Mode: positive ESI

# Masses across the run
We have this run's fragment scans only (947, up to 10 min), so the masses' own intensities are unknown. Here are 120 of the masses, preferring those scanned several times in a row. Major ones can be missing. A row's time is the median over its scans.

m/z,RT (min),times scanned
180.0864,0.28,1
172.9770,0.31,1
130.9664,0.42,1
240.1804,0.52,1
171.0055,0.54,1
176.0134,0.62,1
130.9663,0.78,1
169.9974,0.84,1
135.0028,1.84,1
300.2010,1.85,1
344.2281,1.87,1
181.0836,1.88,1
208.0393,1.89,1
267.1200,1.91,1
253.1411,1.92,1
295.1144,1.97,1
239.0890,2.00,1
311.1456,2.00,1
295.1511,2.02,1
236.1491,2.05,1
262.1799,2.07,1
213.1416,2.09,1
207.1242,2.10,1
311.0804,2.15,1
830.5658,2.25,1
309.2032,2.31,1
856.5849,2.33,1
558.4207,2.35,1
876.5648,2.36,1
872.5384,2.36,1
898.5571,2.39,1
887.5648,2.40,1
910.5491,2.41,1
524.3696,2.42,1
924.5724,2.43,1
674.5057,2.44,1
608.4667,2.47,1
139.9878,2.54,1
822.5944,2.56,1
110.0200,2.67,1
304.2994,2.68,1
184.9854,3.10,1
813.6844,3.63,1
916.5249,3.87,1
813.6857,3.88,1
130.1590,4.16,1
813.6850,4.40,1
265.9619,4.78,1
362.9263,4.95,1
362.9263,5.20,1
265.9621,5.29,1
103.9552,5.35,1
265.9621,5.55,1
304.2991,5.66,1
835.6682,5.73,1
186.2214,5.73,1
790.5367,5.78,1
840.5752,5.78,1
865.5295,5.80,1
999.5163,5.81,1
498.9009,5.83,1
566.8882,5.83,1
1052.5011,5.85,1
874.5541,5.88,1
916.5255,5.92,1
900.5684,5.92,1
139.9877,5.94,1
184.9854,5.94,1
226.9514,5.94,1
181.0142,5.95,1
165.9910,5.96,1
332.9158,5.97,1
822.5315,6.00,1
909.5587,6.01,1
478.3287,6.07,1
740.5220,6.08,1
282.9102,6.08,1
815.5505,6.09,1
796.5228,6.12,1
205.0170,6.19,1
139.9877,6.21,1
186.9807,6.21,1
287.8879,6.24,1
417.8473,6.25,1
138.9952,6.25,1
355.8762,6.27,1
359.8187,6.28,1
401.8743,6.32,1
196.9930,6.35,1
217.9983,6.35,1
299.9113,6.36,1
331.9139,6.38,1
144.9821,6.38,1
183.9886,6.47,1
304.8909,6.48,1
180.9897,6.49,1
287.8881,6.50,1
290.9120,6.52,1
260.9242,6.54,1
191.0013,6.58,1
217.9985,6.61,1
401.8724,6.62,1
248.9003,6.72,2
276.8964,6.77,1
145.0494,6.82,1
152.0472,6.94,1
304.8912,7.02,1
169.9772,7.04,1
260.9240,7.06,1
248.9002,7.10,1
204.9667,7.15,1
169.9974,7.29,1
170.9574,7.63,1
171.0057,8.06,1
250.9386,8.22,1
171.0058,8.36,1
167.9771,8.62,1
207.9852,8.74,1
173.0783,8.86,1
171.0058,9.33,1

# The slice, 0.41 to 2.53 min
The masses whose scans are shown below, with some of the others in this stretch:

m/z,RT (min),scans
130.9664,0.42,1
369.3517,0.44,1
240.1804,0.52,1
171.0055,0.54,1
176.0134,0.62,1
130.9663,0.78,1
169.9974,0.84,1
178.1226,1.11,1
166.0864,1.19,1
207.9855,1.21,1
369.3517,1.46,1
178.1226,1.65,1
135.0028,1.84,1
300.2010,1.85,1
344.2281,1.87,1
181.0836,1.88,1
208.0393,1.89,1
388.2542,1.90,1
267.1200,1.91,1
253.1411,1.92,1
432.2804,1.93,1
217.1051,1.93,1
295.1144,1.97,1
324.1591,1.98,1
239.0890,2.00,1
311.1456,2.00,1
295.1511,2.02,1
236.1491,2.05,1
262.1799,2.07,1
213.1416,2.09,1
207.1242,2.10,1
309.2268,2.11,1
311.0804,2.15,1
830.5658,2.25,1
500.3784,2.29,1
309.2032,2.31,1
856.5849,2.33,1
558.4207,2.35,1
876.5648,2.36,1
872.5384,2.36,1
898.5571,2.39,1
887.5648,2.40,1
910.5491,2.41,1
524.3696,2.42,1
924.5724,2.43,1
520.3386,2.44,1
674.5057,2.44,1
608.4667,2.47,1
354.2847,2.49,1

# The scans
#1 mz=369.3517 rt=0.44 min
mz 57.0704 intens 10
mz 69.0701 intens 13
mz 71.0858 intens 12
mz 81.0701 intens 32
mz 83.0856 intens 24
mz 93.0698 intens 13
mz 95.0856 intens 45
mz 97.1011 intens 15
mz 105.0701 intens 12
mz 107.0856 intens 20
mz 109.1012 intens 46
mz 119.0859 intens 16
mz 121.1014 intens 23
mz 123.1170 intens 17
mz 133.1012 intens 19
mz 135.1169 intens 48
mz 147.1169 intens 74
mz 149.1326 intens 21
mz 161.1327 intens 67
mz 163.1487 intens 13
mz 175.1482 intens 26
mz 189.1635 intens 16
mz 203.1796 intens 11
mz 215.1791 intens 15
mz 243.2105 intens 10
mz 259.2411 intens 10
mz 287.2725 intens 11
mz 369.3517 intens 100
Composition C27H45+; not identified further. Estimated probability 1.00. Class: Steroids and steroid derivatives.
Fragment ions: 369.3517 C27H45+ (precursor) | 287.2725 C21H35+ | 259.2411 C19H31+ | 243.2105 C18H27+ | 215.1791 C16H23+ | 203.1796 C15H23+ | 189.1635 C14H21+ | 175.1482 C13H19+ | 163.1487 C12H19+ | 161.1327 C12H17+ | 149.1326 C11H17+ | 147.1169 C11H15+ | 135.1169 C10H15+ | 133.1012 C10H13+ | 123.1170 C9H15+ | 121.1014 C9H13+ | 119.0859 C9H11+ | 109.1012 C8H13+ | 107.0856 C8H11+ | 105.0701 C8H9+ | 97.1011 C7H13+ | 95.0856 C7H11+ | 93.0698 C7H9+ | 83.0856 C6H11+ | 81.0701 C6H9+ | 71.0858 C5H11+ | 69.0701 C5H9+ | 57.0704 C4H9+

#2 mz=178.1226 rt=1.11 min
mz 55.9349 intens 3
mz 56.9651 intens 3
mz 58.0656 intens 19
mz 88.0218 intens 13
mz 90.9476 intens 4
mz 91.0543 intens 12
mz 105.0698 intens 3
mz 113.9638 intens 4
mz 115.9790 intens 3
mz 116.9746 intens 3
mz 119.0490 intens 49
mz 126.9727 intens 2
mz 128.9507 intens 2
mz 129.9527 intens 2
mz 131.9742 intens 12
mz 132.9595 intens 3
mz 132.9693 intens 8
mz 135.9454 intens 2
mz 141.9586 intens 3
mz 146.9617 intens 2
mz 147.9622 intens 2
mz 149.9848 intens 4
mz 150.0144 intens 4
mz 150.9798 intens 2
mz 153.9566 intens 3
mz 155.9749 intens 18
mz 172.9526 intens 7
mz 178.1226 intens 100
Composition C11H16NO+; not identified further. Estimated probability 0.97.
Fragment ions: 178.1226 C11H16NO+ (precursor) | 119.0490 C8H7O+ | 105.0698 C8H9+ | 91.0543 C7H7+ | 58.0656 C3H8N+
Ranked candidates for C11H16NO [M]+: 0.29 (2-formylphenyl)methyl-trimethylazanium, C[N+](C)(C)Cc1ccccc1C=O | 0.23 (3-formylphenyl)methyl-trimethylazanium, C[N+](C)(C)Cc1cccc(C=O)c1 | 0.12 trimethyl(phenacyl)azanium, C[N+](C)(C)CC(=O)c1ccccc1 | 0.04 (4-formylphenyl)methyl-trimethylazanium, C[N+](C)(C)Cc1ccc(C=O)cc1 | 0.32 something else

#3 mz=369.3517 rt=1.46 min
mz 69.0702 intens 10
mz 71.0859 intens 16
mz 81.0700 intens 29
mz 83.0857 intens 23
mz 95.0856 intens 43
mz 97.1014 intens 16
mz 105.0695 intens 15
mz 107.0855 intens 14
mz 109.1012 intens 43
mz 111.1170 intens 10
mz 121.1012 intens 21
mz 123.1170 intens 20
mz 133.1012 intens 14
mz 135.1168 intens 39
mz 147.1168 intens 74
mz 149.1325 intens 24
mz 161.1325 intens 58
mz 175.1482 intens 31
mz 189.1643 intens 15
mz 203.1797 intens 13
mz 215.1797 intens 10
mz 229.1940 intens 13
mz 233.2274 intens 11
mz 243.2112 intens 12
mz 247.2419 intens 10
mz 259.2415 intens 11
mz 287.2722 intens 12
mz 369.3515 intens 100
Composition C27H45+; not identified further. Estimated probability 1.00. Class: Steroids and steroid derivatives.
Fragment ions: 369.3515 C27H45+ (precursor) | 287.2722 C21H35+ | 259.2415 C19H31+ | 247.2419 C18H31+ | 243.2112 C18H27+ | 233.2274 C17H29+ | 215.1797 C16H23+ | 203.1797 C15H23+ | 189.1643 C14H21+ | 175.1482 C13H19+ | 161.1325 C12H17+ | 149.1325 C11H17+ | 147.1168 C11H15+ | 135.1168 C10H15+ | 133.1012 C10H13+ | 123.1170 C9H15+ | 121.1012 C9H13+ | 111.1170 C8H15+ | 109.1012 C8H13+ | 107.0855 C8H11+ | 105.0695 C8H9+ | 97.1014 C7H13+ | 95.0856 C7H11+ | 83.0857 C6H11+ | 81.0700 C6H9+ | 71.0859 C5H11+ | 69.0702 C5H9+

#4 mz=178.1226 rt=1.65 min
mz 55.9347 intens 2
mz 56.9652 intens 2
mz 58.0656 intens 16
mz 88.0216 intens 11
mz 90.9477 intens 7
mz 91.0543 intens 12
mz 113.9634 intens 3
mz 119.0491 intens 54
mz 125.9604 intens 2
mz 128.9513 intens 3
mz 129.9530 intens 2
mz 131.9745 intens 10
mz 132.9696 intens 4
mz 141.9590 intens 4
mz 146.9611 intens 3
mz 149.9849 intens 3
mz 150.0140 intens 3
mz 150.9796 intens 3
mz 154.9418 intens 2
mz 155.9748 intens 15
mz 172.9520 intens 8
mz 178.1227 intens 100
Composition C11H16NO+; not identified further. Estimated probability 1.00.
Fragment ions: 178.1227 C11H16NO+ (precursor) | 119.0491 C8H7O+ | 91.0543 C7H7+ | 58.0656 C3H8N+
Ranked candidates for C11H16NO [M]+: 0.14 (2-formylphenyl)methyl-trimethylazanium, C[N+](C)(C)Cc1ccccc1C=O | 0.14 trimethyl(phenacyl)azanium, C[N+](C)(C)CC(=O)c1ccccc1 | 0.11 (3-formylphenyl)methyl-trimethylazanium, C[N+](C)(C)Cc1cccc(C=O)c1 | 0.07 (4-formylphenyl)methyl-trimethylazanium, C[N+](C)(C)Cc1ccc(C=O)cc1 | 0.54 something else

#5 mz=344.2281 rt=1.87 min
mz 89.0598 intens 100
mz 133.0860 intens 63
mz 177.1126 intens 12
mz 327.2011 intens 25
heptaethylene glycol, OCCOCCOCCOCCOCCOCCOCCO; C14H30O8, [M+NH4]+. No standard was run. Estimated probability 0.96. Class: Organooxygen compounds.
Fragment ions: 327.2011 C14H31O8+ | 177.1126 C8H17O4+ (*CCOCCOCCOCCO) | 133.0860 C6H13O3+ (*CCOCCOCCO) | 89.0598 C4H9O2+ (*CCOCCO)
Ranked candidates for C14H30O8 [M+NH4]+: 0.96 heptaethylene glycol, OCCOCCOCCOCCOCCOCCOCCO | 0.04 something else

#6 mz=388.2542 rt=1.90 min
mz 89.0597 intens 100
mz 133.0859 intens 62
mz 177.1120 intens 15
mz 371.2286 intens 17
Octaethylene glycol, OCCOCCOCCOCCOCCOCCOCCOCCO or a close isomer (C16H34O9, [M+NH4]+). Estimated probability 0.92. Class: Organooxygen compounds.
Fragment ions: 371.2286 C16H35O9+ | 177.1120 C8H17O4+ | 133.0859 C6H13O3+ | 89.0597 C4H9O2+
Ranked candidates for C16H34O9 [M+NH4]+: 0.45 Octaethylene glycol, OCCOCCOCCOCCOCCOCCOCCOCCO | 0.55 something else

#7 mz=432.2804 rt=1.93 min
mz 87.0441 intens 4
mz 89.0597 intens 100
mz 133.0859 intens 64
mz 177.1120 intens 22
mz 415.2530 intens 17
Nonaethylene glycol, OCCOCCOCCOCCOCCOCCOCCOCCOCCO or a close isomer (C18H38O10, [M+NH4]+). Estimated probability 0.94. Class: Organooxygen compounds.
Fragment ions: 415.2530 C18H39O10+ | 177.1120 C8H17O4+ | 133.0859 C6H13O3+ | 89.0597 C4H9O2+ | 87.0441 C4H7O2+
Ranked candidates for C18H38O10 [M+NH4]+: 0.44 Nonaethylene glycol, OCCOCCOCCOCCOCCOCCOCCOCCOCCO | 0.56 something else

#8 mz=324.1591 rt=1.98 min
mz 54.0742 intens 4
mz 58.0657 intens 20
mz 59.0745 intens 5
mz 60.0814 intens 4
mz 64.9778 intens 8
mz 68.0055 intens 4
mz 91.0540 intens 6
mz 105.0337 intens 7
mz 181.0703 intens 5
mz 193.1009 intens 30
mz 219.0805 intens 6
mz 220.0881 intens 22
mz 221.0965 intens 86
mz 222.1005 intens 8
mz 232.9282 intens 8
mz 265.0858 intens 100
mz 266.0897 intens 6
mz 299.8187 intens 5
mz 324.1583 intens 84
Composition C20H22NO3+; not identified further. Estimated probability 1.00.
Fragment ions: 324.1583 C20H22NO3+ (precursor) | 265.0858 C17H13O3+ | 221.0965 C16H13O+ | 220.0881 C16H12O+• | 219.0805 C16H11O+ | 193.1009 C15H13+ | 105.0337 C7H5O+ | 91.0540 C7H7+ | 60.0814 C3H10N+ | 58.0657 C3H8N+

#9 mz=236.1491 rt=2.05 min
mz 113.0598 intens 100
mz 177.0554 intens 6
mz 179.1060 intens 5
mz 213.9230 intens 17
C10H22NO5+; most likely C10H18O5 as [M+NH4]+. No structure assigned. Estimated probability 0.96.
Fragment ions: 113.0598 C6H9O2+
Ranked candidates for C10H18O5 [M+NH4]+: 0.09 2-[2-(2-hydroxyethoxy)ethoxy]ethyl 2-methylprop-2-enoate, C=C(C)C(=O)OCCOCCOCCO | 0.03 O=C(OCCOCCOCCO)C1CC1 (in silico) | 0.88 something else

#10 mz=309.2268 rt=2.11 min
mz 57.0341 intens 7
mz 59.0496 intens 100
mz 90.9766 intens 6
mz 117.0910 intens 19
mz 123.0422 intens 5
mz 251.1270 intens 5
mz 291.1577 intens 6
C15H33O6+; most likely C15H32O6 as [M+H]+. No structure assigned. Estimated probability 0.98. Class: Organooxygen compounds.
Fragment ions: 117.0910 C6H13O2+ | 59.0496 C3H7O+ | 57.0341 C3H5O+
Ranked candidates for C15H32O6 [M+H]+: 0.28 PPG (5), CC(O)COC(C)COC(C)COC(C)COC(C)CO | 0.08 CC(O)COCC(C)OC(C)COCC(C)OC(C)CO | 0.04 CC(O)COC(C)COCC(C)OCC(C)OCC(C)O | 0.03 OCCCOCCCOCCCOCCCOCCCO | 0.57 something else

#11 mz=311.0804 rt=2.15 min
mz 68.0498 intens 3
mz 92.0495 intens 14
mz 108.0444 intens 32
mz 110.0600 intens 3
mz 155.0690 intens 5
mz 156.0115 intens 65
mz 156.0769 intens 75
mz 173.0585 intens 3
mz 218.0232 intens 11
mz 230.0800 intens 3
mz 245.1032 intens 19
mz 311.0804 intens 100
[M+H]+, C12H14N4O4S, c1c(NS(=O)(=O)c2ccc(N)cc2)nc(OC)nc1OC, Sulfadimethoxine [level 2] Alternative with the same formula: Sulfadoxine (COc1ncnc(NS(=O)(=O)c2ccc(N)cc2)c1OC). Class: Benzenoids > Benzene and substituted derivatives.
Fragment ions: 311.0804 C12H15N4O4S+ (precursor) | 245.1032 C12H13N4O2+ | 218.0232 C6H8N3O4S+ | 156.0769 C6H10N3O2+ | 156.0115 C6H6NO2S+ | 110.0600 C6H8NO+ | 108.0444 C6H6NO+ | 92.0495 C6H6N+

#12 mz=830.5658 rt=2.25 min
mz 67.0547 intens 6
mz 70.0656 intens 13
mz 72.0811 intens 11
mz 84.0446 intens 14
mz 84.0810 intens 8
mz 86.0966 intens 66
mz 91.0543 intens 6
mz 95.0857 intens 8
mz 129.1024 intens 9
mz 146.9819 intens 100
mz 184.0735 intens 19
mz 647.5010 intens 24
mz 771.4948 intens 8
C46H82NNaO8P+; most likely C46H82NO8P as [M+Na]+. No structure assigned. Estimated probability 0.81. Class: Glycerophospholipids. This scan alone may not settle the call.
Fragment ions: 771.4948 C43H73NaO8P+ | 146.9819 C2H5NaO4P+ | 95.0857 C7H11+ | 91.0543 C7H7+ | 86.0966 C5H12N+ | 84.0810 C5H10N+ | 84.0446 C4H6NO+ | 72.0811 C4H10N+ | 70.0656 C4H8N+ | 67.0547 C5H7+

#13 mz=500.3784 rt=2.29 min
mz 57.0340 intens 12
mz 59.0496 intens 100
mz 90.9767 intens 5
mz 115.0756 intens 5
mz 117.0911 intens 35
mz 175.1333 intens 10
PPG (8), CC(O)COC(C)COC(C)COC(C)COC(C)COC(C)COC(C)COC(C)CO or a close isomer (C24H50O9, [M+NH4]+). Estimated probability 0.98. Class: Organooxygen compounds.
Fragment ions: 175.1333 C9H19O3+ | 117.0911 C6H13O2+ | 115.0756 C6H11O2+ | 59.0496 C3H7O+ | 57.0340 C3H5O+
Ranked candidates for C24H50O9 [M+NH4]+: 0.36 PPG (8), CC(O)COC(C)COC(C)COC(C)COC(C)COC(C)COC(C)COC(C)CO | 0.06 CC(O)COC(C)COC(C)COC(C)COCC(C)OCC(C)OCC(C)OCC(C)O | 0.58 something else

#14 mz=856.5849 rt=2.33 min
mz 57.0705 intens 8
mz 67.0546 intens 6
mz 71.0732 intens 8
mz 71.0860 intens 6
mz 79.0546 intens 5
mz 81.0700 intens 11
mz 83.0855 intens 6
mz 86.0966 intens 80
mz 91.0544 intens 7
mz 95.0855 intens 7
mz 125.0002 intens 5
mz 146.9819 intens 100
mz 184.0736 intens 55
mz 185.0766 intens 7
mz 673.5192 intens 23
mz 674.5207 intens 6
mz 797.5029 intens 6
C48H84NNaO8P+; most likely C48H84NO8P as [M+Na]+. No structure assigned. Estimated probability 0.90. Class: Glycerophospholipids.
Fragment ions: 146.9819 C2H5NaO4P+ | 95.0855 C7H11+ | 91.0544 C7H7+ | 86.0966 C5H12N+ | 83.0855 C6H11+ | 81.0700 C6H9+ | 79.0546 C6H7+ | 71.0860 C5H11+ | 67.0546 C5H7+ | 57.0705 C4H9+

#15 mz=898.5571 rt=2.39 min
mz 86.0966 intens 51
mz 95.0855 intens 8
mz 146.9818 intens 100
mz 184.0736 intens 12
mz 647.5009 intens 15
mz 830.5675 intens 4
No formula scored well. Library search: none.

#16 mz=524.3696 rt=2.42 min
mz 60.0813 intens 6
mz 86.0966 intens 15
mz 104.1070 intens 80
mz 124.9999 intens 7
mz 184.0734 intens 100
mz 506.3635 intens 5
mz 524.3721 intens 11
Lipid: LPC 18:0 (C26H54NO7P, [M+H]+). Branching and the place of the chain on the backbone are not determined.
Fragment ions: 524.3721 C26H55NO7P+ (precursor) | 184.0734 C5H15NO4P+ | 124.9999 C2H6O4P+ | 104.1070 C5H14NO+ | 86.0966 C5H12N+ | 60.0813 C3H10N+

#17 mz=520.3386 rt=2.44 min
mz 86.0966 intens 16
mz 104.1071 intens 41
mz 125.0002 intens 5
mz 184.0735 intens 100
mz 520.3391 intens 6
Fragments are those of a lysophosphatidylcholine. Mass fits LPC 18:2, C26H50NO7P, as [M+H]+. The chain is known only by its carbons and double bonds.
Fragment ions: 520.3391 C26H51NO7P+ (precursor) | 184.0735 C5H15NO4P+ | 125.0002 C2H6O4P+ | 104.1071 C5H14NO+ | 86.0966 C5H12N+

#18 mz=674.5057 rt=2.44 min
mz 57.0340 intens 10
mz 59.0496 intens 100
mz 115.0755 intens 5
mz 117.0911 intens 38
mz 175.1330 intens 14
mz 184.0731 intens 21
PPG (11), CC(O)COC(C)COC(C)COC(C)COC(C)COC(C)COC(C)COC(C)COC(C)COC(C)COC(C)CO or a close isomer (C33H68O12, [M+NH4]+). Estimated probability 0.92. Class: Organooxygen compounds.
Fragment ions: 175.1330 C9H19O3+ | 117.0911 C6H13O2+ | 115.0755 C6H11O2+ | 59.0496 C3H7O+ | 57.0340 C3H5O+
Ranked candidates for C33H68O12 [M+NH4]+: 0.42 PPG (11), CC(O)COC(C)COC(C)COC(C)COC(C)COC(C)COC(C)COC(C)COC(C)COC(C)COC(C)CO | 0.58 something else

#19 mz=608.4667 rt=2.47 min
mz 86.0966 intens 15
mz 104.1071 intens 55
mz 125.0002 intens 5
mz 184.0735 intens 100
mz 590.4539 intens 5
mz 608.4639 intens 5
Lipid: LPC 24:0 (C32H66NO7P, [M+H]+).
Fragment ions: 608.4639 C32H67NO7P+ (precursor) | 590.4539 C32H65NO6P+ | 184.0735 C5H15NO4P+ | 125.0002 C2H6O4P+ | 104.1071 C5H14NO+ | 86.0966 C5H12N+

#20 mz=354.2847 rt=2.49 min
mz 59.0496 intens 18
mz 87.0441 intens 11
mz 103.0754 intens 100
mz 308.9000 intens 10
C17H40NO6+; most likely C17H36O6 as [M+NH4]+. No structure assigned. Estimated probability 0.94. Class: Organooxygen compounds.
Fragment ions: 103.0754 C5H11O2+ | 87.0441 C4H7O2+ | 59.0496 C3H7O+
Ranked candidates for C17H36O6 [M+NH4]+: 0.41 CCCCOCCOCCOCOCCOCCOCCCC | 0.59 something else

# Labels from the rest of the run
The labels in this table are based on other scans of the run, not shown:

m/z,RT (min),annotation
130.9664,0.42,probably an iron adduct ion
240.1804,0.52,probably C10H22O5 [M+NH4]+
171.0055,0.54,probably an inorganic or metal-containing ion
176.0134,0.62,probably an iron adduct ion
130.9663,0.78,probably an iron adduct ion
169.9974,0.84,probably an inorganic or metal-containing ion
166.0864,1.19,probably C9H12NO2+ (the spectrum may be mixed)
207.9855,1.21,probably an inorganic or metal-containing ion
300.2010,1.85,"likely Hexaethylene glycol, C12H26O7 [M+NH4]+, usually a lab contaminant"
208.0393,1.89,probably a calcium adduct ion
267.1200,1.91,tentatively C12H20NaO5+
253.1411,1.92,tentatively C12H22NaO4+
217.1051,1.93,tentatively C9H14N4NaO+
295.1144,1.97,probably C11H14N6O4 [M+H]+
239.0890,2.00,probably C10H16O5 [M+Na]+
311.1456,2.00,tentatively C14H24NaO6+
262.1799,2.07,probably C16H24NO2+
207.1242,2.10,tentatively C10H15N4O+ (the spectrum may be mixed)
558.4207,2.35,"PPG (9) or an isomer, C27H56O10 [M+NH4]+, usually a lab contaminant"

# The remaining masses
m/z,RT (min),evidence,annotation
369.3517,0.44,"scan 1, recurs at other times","C27H45+ (perhaps background, or a peak's tail)"
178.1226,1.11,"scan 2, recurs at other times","C11H16NO+ (perhaps background, or a peak's tail)"
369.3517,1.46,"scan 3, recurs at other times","C27H45+ (perhaps background, or a peak's tail)"
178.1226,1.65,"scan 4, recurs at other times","C11H16NO+ (perhaps background, or a peak's tail)"
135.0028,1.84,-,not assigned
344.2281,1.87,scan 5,"heptaethylene glycol, C14H30O8 [M+NH4]+, usually a lab contaminant"
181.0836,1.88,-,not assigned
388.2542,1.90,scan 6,"Octaethylene glycol or an isomer, C16H34O9 [M+NH4]+, usually a lab contaminant"
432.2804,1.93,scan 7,"Nonaethylene glycol or an isomer, C18H38O10 [M+NH4]+, usually a lab contaminant"
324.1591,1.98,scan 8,C20H22NO3+
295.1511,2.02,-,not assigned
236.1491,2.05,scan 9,probably C10H18O5 [M+NH4]+
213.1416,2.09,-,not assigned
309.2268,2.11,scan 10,probably C15H32O6 [M+H]+
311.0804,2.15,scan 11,"putatively Sulfadimethoxine or an isomer, C12H14N4O4S [M+H]+, often an added standard"
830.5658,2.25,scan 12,probably C46H82NO8P [M+Na]+
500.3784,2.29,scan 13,"PPG (8) or an isomer, C24H50O9 [M+NH4]+, usually a lab contaminant"
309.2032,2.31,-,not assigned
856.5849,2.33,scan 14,probably C48H84NO8P [M+Na]+
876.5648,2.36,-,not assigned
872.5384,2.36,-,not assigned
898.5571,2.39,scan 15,not assigned
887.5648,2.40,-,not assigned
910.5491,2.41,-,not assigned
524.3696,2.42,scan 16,"LPC 18:0, C26H54NO7P [M+H]+"
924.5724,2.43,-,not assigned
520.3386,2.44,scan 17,"LPC 18:2, C26H50NO7P [M+H]+"
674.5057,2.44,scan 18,"PPG (11) or an isomer, C33H68O12 [M+NH4]+, usually a lab contaminant"
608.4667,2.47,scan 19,"LPC 24:0, C32H66NO7P [M+H]+"
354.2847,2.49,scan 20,probably C17H36O6 [M+NH4]+